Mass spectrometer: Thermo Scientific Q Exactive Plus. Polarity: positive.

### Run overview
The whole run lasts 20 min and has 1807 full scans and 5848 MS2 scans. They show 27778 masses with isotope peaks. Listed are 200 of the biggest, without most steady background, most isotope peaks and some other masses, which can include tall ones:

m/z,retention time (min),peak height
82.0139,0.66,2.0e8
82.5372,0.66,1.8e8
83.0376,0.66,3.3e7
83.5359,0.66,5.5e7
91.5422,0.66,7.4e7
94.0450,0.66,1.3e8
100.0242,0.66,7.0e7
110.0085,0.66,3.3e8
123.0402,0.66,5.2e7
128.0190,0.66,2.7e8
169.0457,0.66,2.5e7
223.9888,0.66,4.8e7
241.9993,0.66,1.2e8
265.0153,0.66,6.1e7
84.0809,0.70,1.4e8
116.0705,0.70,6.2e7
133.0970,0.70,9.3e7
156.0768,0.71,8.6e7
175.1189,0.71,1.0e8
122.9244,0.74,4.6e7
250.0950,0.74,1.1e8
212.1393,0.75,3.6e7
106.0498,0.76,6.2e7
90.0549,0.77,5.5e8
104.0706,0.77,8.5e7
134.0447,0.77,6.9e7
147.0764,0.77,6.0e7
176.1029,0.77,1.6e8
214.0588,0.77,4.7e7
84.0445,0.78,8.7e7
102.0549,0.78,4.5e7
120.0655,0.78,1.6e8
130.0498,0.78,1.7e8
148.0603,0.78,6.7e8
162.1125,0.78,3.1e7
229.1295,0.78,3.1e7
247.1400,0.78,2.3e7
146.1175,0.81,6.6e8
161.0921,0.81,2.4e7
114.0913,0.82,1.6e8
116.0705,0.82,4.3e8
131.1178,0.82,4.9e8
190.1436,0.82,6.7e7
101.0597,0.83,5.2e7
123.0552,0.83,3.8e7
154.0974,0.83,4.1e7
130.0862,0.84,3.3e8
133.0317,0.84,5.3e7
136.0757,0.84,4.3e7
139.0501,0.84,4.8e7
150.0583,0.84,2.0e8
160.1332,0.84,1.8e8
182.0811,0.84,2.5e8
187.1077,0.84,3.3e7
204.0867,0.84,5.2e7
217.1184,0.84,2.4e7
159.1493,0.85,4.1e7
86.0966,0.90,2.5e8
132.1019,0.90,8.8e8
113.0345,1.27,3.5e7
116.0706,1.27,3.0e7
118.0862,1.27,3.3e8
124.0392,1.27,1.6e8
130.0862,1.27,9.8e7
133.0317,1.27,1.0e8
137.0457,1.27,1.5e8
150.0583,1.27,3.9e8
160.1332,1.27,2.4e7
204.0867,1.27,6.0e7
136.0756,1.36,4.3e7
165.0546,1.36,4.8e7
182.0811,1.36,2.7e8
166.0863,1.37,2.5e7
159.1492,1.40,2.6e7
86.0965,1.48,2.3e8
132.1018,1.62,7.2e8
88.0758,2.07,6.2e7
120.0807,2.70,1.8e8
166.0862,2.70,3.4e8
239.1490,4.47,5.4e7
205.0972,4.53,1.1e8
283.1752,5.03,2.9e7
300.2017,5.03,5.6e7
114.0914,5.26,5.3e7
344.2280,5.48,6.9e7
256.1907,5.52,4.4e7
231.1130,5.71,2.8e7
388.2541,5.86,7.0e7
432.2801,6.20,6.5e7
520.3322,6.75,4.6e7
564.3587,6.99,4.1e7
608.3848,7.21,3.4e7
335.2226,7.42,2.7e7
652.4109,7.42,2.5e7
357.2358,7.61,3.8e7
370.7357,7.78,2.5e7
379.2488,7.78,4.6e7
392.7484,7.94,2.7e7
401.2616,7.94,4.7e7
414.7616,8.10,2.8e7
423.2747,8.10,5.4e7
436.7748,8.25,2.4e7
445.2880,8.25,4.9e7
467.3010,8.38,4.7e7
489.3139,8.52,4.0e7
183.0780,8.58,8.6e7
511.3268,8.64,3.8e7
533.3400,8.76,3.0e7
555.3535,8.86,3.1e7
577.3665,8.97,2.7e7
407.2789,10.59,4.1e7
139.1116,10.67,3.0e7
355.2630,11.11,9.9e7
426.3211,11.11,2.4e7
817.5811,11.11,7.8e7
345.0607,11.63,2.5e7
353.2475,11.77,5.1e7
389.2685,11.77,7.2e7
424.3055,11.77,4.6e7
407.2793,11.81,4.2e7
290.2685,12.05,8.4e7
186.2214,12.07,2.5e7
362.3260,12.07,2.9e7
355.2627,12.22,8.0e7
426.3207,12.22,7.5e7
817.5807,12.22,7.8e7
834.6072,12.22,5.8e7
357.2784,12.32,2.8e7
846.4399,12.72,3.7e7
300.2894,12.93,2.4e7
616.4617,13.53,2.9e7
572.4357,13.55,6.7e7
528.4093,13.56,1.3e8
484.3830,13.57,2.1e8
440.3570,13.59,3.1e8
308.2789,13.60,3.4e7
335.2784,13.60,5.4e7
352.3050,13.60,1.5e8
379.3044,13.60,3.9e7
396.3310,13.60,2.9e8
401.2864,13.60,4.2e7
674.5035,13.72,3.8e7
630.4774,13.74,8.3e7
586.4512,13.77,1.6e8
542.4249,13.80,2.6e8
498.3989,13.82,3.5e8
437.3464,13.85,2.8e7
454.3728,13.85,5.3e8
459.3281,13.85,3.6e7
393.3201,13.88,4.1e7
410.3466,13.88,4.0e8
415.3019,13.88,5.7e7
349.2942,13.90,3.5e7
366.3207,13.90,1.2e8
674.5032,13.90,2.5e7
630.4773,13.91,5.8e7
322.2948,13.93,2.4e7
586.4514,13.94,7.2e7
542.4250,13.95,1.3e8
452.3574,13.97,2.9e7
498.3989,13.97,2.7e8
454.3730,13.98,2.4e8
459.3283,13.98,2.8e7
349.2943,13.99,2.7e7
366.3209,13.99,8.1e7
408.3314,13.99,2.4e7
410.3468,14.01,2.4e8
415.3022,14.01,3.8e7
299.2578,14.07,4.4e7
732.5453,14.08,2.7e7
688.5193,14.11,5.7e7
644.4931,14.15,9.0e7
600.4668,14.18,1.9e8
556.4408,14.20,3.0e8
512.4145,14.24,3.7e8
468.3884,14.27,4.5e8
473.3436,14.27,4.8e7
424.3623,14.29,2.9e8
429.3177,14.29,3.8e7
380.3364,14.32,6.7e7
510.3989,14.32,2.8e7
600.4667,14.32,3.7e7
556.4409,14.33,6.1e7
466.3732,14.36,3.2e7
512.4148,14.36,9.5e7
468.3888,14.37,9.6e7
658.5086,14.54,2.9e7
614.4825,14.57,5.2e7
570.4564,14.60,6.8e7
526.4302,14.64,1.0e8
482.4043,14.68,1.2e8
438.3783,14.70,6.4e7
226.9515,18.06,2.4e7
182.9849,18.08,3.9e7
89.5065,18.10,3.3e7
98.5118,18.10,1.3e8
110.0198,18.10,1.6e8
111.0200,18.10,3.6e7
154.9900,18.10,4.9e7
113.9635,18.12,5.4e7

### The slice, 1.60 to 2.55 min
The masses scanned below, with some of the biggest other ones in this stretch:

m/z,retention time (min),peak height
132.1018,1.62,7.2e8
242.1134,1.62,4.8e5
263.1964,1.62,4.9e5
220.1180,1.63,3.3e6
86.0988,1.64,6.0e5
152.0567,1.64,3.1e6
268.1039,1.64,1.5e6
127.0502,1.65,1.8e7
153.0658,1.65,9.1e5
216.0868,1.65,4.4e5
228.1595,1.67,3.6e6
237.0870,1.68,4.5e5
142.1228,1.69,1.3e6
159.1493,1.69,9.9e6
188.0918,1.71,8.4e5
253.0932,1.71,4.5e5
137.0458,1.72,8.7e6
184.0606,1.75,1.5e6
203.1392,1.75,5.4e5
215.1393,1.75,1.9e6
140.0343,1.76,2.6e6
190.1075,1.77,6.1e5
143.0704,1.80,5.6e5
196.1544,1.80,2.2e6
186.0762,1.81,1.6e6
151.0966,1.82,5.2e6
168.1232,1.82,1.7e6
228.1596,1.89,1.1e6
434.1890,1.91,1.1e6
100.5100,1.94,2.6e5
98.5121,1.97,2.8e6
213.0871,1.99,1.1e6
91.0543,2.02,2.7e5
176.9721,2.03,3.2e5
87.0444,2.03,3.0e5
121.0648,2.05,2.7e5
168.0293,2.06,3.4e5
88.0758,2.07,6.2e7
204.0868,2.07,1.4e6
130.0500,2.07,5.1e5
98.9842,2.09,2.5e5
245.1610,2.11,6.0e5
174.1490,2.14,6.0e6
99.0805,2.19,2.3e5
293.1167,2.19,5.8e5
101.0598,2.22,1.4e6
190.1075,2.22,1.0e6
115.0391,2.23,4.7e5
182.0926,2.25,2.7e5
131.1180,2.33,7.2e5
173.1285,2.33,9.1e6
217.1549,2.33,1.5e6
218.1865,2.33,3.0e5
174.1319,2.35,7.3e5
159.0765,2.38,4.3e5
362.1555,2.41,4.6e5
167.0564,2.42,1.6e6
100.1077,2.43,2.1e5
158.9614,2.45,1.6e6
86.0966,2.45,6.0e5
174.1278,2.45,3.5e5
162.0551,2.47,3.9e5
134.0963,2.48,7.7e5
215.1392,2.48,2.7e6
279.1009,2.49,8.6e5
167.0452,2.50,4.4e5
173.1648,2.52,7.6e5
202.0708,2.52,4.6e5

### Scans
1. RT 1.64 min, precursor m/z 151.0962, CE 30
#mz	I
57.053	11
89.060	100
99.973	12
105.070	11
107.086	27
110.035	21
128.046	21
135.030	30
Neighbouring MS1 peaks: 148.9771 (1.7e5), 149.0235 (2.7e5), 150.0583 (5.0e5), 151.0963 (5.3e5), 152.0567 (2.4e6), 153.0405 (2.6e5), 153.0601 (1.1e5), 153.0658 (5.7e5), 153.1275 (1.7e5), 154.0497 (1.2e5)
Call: Likely Triethylene glycol, OCCOCCOCCO (C6H14O4, [M+H]+).

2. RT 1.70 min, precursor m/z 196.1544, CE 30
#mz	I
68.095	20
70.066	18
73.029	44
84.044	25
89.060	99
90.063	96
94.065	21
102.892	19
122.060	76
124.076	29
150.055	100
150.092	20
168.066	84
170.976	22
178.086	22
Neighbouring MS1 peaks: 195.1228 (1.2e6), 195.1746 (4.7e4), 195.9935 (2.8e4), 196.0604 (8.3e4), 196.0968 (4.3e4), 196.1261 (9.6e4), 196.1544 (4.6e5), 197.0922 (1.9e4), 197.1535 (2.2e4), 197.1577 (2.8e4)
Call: Tentative composition C8H22NO4+. The call may need more than this one scan.

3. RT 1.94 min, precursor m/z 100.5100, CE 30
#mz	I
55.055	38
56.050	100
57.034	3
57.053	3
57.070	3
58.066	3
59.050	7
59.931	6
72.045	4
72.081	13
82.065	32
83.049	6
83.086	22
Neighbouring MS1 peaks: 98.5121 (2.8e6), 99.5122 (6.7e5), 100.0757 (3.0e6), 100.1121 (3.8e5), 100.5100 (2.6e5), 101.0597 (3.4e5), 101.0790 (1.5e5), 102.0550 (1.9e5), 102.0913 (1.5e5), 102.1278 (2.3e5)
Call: Formula: undetermined. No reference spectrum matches. The spectrum may be mixed.

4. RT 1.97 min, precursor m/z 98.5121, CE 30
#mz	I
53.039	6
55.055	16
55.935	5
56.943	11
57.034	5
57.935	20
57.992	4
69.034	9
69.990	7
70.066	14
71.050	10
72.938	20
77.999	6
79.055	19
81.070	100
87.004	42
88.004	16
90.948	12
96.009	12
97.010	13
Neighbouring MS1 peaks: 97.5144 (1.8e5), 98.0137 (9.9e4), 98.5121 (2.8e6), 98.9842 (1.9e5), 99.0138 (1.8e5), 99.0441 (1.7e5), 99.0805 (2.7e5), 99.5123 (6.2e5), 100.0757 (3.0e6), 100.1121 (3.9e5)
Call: Formula: undetermined. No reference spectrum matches.

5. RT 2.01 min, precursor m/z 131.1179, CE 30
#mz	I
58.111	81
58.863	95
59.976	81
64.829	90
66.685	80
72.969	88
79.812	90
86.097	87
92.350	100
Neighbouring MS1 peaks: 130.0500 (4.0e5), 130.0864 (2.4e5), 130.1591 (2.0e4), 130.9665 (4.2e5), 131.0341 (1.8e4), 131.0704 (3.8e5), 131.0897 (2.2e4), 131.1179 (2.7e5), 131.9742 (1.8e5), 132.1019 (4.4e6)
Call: C6H15N2O+; most likely C6H14N2O as [M+H]+. No structure assigned. Much of the strong signal is not assigned to this ion. The spectrum may be mixed.

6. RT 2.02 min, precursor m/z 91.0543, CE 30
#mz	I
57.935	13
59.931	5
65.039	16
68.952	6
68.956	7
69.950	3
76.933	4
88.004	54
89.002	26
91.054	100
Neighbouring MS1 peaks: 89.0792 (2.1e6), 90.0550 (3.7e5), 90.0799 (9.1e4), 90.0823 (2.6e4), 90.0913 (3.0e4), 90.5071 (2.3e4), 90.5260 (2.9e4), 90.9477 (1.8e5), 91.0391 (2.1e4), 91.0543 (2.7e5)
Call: Tentative composition C7H7+. A better scan would help confirm this. The spectrum may be mixed.

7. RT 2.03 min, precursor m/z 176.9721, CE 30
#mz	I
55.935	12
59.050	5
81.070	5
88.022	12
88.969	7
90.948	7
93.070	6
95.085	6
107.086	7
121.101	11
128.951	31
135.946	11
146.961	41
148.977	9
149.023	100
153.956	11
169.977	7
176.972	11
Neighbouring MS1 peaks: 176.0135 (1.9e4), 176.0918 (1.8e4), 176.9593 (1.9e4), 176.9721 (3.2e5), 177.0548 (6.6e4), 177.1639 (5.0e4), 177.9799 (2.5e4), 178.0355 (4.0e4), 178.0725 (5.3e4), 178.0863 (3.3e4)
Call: Reads as inorganic or metal-containing ion. Confidence 0.80.

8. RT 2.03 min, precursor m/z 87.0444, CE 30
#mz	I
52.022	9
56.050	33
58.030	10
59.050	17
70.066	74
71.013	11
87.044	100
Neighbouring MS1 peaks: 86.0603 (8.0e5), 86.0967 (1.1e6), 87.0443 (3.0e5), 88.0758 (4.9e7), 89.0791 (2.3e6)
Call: Losses from the precursor: CO to 59.050. Small ions: 71.013 C3H3O2+, 59.050 C3H7O+. Formula: undetermined. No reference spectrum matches.

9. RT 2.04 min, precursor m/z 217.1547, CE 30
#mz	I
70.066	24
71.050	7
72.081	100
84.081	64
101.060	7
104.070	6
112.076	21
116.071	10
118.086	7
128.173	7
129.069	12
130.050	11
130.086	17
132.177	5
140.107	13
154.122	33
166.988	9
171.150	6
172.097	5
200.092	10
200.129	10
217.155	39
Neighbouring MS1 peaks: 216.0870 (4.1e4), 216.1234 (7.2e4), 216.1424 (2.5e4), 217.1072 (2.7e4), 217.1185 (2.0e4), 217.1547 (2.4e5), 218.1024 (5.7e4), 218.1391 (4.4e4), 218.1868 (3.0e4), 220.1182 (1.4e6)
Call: [M+H]+ of C10H20N2O3; a weak lead is Ornithine-C5:0, CCCCC(=O)NC(CCCN)C(=O)O or something close to it. Confidence 0.56.
Structure candidates for C10H20N2O3 [M+H]+, most likely first: Lys-C4:0, CCCC(=O)NC(CCCCN)C(=O)O (6%); Ornithine-C5:0, CCCCC(=O)NC(CCCN)C(=O)O (6%); none of these (88%)
Assigned peaks: m/z 217.155 C10H21N2O3+ precursor; m/z 200.129 C10H18NO3+ loss of NH3; m/z 172.097 C8H14NO3+ loss of C2H7N; m/z 171.150 C9H19N2O+ loss of CH2O2; m/z 154.122 C9H16NO+ loss of CH5NO2; m/z 140.107 C8H14NO+ loss of C2H7NO2; m/z 130.086 C6H12NO2+ loss of C4H9NO; m/z 130.050 C5H8NO3+ loss of C5H13N; m/z 118.086 C5H12NO2+ loss of C5H9NO; m/z 116.071 C5H10NO2+; m/z 112.076 C6H10NO+; m/z 104.070 C4H10NO2+; m/z 101.060 C5H9O2+; m/z 84.081 C5H10N+; m/z 72.081 C4H10N+; m/z 71.050 C4H7O+; m/z 70.066 C4H8N+

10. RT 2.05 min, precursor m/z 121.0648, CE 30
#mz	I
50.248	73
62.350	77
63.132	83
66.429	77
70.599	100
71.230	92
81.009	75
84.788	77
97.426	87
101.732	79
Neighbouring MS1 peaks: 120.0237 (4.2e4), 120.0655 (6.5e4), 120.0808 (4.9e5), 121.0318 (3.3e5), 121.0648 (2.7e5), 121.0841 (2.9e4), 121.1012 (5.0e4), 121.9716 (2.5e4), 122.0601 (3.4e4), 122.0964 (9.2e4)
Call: Composition C8H9O+; not identified further. Possibly formed in the source. Much of the strong signal is not assigned to this ion. The spectrum may be mixed.

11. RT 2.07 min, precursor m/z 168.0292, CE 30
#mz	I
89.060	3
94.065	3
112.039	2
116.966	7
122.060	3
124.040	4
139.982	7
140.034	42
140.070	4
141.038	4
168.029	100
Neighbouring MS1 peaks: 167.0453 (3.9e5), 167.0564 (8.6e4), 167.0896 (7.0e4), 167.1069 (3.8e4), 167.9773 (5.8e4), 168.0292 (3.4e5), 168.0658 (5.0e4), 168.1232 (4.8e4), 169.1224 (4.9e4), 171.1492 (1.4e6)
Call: Losses from the precursor: CO to 140.034. Candidate ion formulas, none certain: C7H6NO4+ 0.90. Assuming C7H6NO4+: assigned ions: 140.034 C6H6NO3+, 124.040 C6H6NO2+, 112.039 C5H6NO2+. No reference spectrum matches.

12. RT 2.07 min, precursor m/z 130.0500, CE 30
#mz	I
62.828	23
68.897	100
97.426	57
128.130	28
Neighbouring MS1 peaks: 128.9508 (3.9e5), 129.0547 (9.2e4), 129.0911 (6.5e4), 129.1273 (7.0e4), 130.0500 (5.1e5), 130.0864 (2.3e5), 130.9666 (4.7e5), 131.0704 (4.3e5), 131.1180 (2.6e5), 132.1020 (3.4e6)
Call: Tentative composition C5H8NO3+. A better scan would help confirm this. Much of the strong signal is not assigned to this ion.

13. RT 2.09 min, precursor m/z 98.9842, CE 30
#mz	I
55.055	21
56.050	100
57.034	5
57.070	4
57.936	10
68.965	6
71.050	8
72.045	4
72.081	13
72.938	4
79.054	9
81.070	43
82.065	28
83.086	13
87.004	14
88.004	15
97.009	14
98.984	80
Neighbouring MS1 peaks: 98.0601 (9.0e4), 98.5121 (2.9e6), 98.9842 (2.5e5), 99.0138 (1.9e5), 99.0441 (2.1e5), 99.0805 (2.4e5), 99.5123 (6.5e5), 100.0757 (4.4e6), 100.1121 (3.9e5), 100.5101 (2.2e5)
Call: Tentative composition C2H4KO2+. Possibly formed in the source. Much of the strong signal is not assigned to this ion. The spectrum may be mixed.

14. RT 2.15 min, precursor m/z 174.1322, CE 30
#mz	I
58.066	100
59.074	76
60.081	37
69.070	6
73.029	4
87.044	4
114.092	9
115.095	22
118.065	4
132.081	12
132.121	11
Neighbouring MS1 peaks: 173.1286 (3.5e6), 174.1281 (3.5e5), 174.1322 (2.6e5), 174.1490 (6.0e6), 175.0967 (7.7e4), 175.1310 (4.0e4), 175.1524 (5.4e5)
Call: Small ions: 69.070 C5H9+, 60.081 C3H10N+, 58.066 C3H8N+. Formula: undetermined. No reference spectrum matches. The spectrum may be mixed.

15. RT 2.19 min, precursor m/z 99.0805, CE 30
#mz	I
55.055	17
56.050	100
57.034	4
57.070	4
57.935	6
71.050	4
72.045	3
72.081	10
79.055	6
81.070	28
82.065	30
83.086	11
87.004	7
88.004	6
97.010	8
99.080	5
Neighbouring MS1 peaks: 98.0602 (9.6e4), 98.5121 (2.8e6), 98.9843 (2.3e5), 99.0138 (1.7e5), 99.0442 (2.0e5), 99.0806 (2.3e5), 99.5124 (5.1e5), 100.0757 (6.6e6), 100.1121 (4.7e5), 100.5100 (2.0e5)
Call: Composition C6H11O+; not identified further. Much of the strong signal is not assigned to this ion. The spectrum may be mixed.

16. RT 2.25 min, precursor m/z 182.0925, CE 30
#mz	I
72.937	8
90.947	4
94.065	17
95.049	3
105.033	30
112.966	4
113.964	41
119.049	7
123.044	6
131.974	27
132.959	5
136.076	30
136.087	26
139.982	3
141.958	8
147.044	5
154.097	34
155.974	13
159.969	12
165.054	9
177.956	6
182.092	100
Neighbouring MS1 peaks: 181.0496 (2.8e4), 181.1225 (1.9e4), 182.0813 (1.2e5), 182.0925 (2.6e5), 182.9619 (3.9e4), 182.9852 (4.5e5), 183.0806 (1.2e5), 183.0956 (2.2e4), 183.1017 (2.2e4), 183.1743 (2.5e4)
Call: Tentative composition C8H12N3O2+.

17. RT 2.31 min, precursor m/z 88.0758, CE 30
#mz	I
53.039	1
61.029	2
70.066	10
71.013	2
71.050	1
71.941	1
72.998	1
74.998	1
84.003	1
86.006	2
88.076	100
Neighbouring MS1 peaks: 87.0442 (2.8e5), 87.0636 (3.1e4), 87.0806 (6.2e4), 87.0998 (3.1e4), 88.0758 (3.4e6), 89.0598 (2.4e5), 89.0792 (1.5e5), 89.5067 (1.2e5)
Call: C4H10NO+; most likely C4H9NO as [M+H]+. No structure assigned. Confidence 0.90.
Assigned peaks: m/z 88.076 C4H10NO+ precursor; m/z 71.050 C4H7O+ loss of NH3; m/z 70.066 C4H8N+ loss of H2O; m/z 53.039 C4H5+ loss of H2O + NH3

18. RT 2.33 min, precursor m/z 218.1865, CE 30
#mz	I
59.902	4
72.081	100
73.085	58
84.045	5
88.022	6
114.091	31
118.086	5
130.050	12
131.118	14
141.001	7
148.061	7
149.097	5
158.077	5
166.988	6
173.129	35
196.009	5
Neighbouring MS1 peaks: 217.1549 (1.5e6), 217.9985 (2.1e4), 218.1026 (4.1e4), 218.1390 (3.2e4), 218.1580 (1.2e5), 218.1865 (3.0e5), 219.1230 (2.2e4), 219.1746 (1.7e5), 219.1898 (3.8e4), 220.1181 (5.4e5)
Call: Losses from the precursor: C2H7N to 173.129. Small ions: 173.129 C8H17N2O2+, 131.118 C6H15N2O+, 114.091 C6H12NO+, 72.081 C4H10N+. Formula: undetermined. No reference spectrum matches.

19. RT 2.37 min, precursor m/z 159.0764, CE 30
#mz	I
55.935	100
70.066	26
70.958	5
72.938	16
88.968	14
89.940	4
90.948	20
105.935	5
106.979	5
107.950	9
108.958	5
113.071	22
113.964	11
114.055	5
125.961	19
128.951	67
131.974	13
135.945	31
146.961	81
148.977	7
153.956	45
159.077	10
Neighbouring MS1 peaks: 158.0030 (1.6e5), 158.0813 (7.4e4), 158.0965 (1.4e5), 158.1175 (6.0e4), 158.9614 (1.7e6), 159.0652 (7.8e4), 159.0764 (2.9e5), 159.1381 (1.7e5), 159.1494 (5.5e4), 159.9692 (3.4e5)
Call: Reads as inorganic or metal-containing ion. Confidence 0.80. The spectrum may be mixed.

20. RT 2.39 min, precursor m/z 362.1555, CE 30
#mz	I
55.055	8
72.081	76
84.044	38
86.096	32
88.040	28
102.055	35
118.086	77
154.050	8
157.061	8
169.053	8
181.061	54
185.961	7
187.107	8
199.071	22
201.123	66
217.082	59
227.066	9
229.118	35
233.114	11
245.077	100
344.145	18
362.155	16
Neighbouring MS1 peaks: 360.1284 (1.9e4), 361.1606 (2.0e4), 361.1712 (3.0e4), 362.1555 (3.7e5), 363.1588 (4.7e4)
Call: [M+H]+ of C14H23N3O8; a weak lead is Glu-Asp-Val, CC(C)C(NC(=O)C(CC(=O)O)NC(=O)C(N)CCC(=O)O)C(=O)O or something close to it. Confidence 0.52.
Structure candidates for C14H23N3O8 [M+H]+, most likely first: Glu-Asp-Val, CC(C)C(NC(=O)C(CC(=O)O)NC(=O)C(N)CCC(=O)O)C(=O)O (28%); Asp-Glu-Val, CC(C)C(NC(=O)C(CCC(=O)O)NC(=O)C(N)CC(=O)O)C(=O)O (5%); none of these (67%)
Assigned peaks: m/z 362.155 C14H24N3O8+ precursor; m/z 344.145 C14H22N3O7+ loss of H2O; m/z 245.077 C9H13N2O6+; m/z 233.114 C9H17N2O5+; m/z 229.118 C10H17N2O4+; m/z 227.066 C9H11N2O5+; m/z 217.082 C8H13N2O5+; m/z 201.123 C9H17N2O3+; m/z 199.071 C8H11N2O4+; m/z 187.107 C8H15N2O3+; m/z 181.061 C8H9N2O3+; m/z 157.061 C6H9N2O3+; m/z 154.050 C7H8NO3+; m/z 118.086 C5H12NO2+; m/z 102.055 C4H8NO2+; m/z 88.040 C3H6NO2+; m/z 86.096 C5H12N+; m/z 84.044 C4H6NO+; m/z 72.081 C4H10N+; m/z 55.055 C4H7+

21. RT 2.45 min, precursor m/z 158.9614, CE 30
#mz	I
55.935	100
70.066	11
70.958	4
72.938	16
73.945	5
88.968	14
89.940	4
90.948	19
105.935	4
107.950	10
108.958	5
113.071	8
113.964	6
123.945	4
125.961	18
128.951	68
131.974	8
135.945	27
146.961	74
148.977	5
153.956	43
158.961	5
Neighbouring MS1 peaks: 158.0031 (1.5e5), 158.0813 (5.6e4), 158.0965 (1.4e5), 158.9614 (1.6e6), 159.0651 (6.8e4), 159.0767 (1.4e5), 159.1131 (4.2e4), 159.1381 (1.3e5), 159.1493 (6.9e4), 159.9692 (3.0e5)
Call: Reads as salt cluster ion. Confidence 0.80.

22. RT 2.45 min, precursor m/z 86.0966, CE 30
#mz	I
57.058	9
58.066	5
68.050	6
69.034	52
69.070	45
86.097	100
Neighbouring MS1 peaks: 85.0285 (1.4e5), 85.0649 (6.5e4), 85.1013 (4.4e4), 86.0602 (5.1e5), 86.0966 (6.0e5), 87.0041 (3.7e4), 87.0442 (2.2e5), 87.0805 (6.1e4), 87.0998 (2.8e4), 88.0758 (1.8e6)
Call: Composition C5H12N+; not identified further.

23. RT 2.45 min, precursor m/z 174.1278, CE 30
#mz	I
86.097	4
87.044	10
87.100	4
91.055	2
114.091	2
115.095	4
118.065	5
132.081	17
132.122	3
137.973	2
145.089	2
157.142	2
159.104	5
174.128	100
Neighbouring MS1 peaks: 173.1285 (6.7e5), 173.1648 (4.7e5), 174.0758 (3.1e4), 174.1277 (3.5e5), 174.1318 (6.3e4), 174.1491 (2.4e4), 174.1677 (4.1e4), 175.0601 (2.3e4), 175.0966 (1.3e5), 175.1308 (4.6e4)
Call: [M+H]+ of C12H15N; best candidate, uncertain: 2,2,4-Trimethyl-1,2-dihydroquinoline, CC1=CC(C)(C)Nc2ccccc21. Confidence 0.60. Class: Quinolines and derivatives.
Structure candidates for C12H15N [M+H]+, most likely first: 2,2,4-Trimethyl-1,2-dihydroquinoline, CC1=CC(C)(C)Nc2ccccc21 (60%); none of these (40%)
Assigned peaks: m/z 174.128 C12H16N+ precursor; m/z 159.104 C11H13N+•; m/z 145.089 C10H11N+•; m/z 132.081 C9H10N+ loss of C3H6; m/z 118.065 C8H8N+ loss of C4H8; m/z 91.055 C7H7+ loss of C5H9N; m/z 86.097 C5H12N+ loss of C7H4

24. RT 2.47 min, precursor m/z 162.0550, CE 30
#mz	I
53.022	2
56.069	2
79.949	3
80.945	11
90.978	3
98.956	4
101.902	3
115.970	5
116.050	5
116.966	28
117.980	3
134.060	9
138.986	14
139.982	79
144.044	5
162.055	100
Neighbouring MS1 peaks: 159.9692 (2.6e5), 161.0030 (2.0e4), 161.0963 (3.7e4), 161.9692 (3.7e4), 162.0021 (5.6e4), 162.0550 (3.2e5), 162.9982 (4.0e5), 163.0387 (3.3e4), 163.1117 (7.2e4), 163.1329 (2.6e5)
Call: Composition C9H8NO2+; not identified further. Possibly formed in the source. Much of the strong signal is not assigned to this ion.

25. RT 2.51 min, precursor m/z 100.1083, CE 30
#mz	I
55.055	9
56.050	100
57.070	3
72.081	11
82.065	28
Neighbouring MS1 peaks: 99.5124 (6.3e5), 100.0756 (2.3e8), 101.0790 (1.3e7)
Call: Formula: undetermined. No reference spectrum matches. The spectrum may be mixed.

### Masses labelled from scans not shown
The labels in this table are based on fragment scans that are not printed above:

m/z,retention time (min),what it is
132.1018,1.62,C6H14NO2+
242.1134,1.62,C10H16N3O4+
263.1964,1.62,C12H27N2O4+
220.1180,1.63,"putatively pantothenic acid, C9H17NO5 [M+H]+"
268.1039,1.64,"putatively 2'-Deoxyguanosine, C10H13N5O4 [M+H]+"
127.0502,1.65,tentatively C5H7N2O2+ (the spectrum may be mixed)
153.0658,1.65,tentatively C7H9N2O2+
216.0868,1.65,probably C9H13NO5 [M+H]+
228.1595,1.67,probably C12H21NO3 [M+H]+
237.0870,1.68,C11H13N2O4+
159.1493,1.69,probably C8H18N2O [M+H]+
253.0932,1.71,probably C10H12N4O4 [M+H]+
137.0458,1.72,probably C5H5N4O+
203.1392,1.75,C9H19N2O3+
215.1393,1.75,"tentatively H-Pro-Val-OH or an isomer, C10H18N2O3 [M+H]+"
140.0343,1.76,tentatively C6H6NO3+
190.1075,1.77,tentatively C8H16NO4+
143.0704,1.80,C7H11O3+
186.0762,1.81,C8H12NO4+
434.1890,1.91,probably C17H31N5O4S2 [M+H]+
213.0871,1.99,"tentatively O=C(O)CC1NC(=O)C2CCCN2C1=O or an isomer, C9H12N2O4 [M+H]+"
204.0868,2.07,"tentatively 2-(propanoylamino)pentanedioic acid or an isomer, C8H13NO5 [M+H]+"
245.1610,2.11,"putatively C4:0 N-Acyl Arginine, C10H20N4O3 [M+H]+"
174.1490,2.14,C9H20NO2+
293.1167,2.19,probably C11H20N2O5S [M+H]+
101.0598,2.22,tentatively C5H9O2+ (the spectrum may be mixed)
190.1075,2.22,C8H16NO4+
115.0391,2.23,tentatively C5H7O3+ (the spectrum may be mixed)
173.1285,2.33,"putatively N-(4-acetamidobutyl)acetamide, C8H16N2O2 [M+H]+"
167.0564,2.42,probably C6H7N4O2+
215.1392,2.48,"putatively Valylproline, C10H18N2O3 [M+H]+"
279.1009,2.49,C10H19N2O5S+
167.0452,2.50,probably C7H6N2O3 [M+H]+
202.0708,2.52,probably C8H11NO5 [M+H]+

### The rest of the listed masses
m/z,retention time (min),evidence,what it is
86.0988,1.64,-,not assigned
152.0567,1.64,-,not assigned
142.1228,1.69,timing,probably [M+H-NH3]+ of the molecule that gives 159.1493 (C8H18N2O)
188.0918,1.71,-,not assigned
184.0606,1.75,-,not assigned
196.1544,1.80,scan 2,tentatively C8H22NO4+
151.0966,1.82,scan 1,"likely Triethylene glycol, C6H14O4 [M+H]+, usually a lab contaminant"
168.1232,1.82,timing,"probably [M+NH4]+ of the molecule that gives 151.0966 (likely Triethylene glycol), usually a lab contaminant"
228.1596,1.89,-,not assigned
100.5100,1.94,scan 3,not assigned
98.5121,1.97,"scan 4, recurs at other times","not assigned (perhaps background, or a peak's tail)"
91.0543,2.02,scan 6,tentatively C7H7+ (the spectrum may be mixed)
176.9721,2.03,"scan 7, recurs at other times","probably an inorganic or metal-containing ion (perhaps background, or a peak's tail)"
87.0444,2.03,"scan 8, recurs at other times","not assigned (perhaps background, or a peak's tail)"
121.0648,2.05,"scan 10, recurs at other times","probably C8H9O+ (the spectrum may be mixed) (perhaps background, or a peak's tail)"
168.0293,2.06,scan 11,not assigned
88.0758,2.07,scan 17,probably C4H9NO [M+H]+
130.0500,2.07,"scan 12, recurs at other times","tentatively C5H8NO3+ (the spectrum may be mixed) (perhaps background, or a peak's tail)"
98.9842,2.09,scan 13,tentatively C2H4KO2+ (the spectrum may be mixed)
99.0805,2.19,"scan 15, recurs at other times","probably C6H11O+ (the spectrum may be mixed) (perhaps background, or a peak's tail)"
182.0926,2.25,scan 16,tentatively C8H12N3O2+
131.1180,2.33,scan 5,probably C6H14N2O [M+H]+ (the spectrum may be mixed)
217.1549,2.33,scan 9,"tentatively Ornithine-C5:0 or an isomer, C10H20N2O3 [M+H]+"
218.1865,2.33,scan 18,not assigned
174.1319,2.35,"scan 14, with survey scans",probably an isotope peak of 173.1285
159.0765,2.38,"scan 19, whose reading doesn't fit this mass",not assigned
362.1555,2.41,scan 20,"tentatively Glu-Asp-Val or an isomer, C14H23N3O8 [M+H]+"
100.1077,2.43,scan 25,not assigned
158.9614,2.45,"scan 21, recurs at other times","probably a salt cluster ion (perhaps background, or a peak's tail)"
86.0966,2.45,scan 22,probably C5H12N+
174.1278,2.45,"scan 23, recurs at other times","tentatively 2,2,4-Trimethyl-1,2-dihydroquinoline, C12H15N [M+H]+, usually a lab contaminant (perhaps background, or a peak's tail)"
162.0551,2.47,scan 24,probably C9H8NO2+ (the spectrum may be mixed)
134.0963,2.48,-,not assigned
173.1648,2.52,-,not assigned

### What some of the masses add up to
- At 1.69 min, 2 masses probably come from one molecule, C8H18N2O: 159.1493 [M+H]+ and 142.1228 [M+H-NH3]+.
- At 1.82 min, 2 masses probably come from one molecule, likely Triethylene glycol (C6H14O4), usually a lab contaminant: 151.0966 [M+H]+ and 168.1232 [M+NH4]+.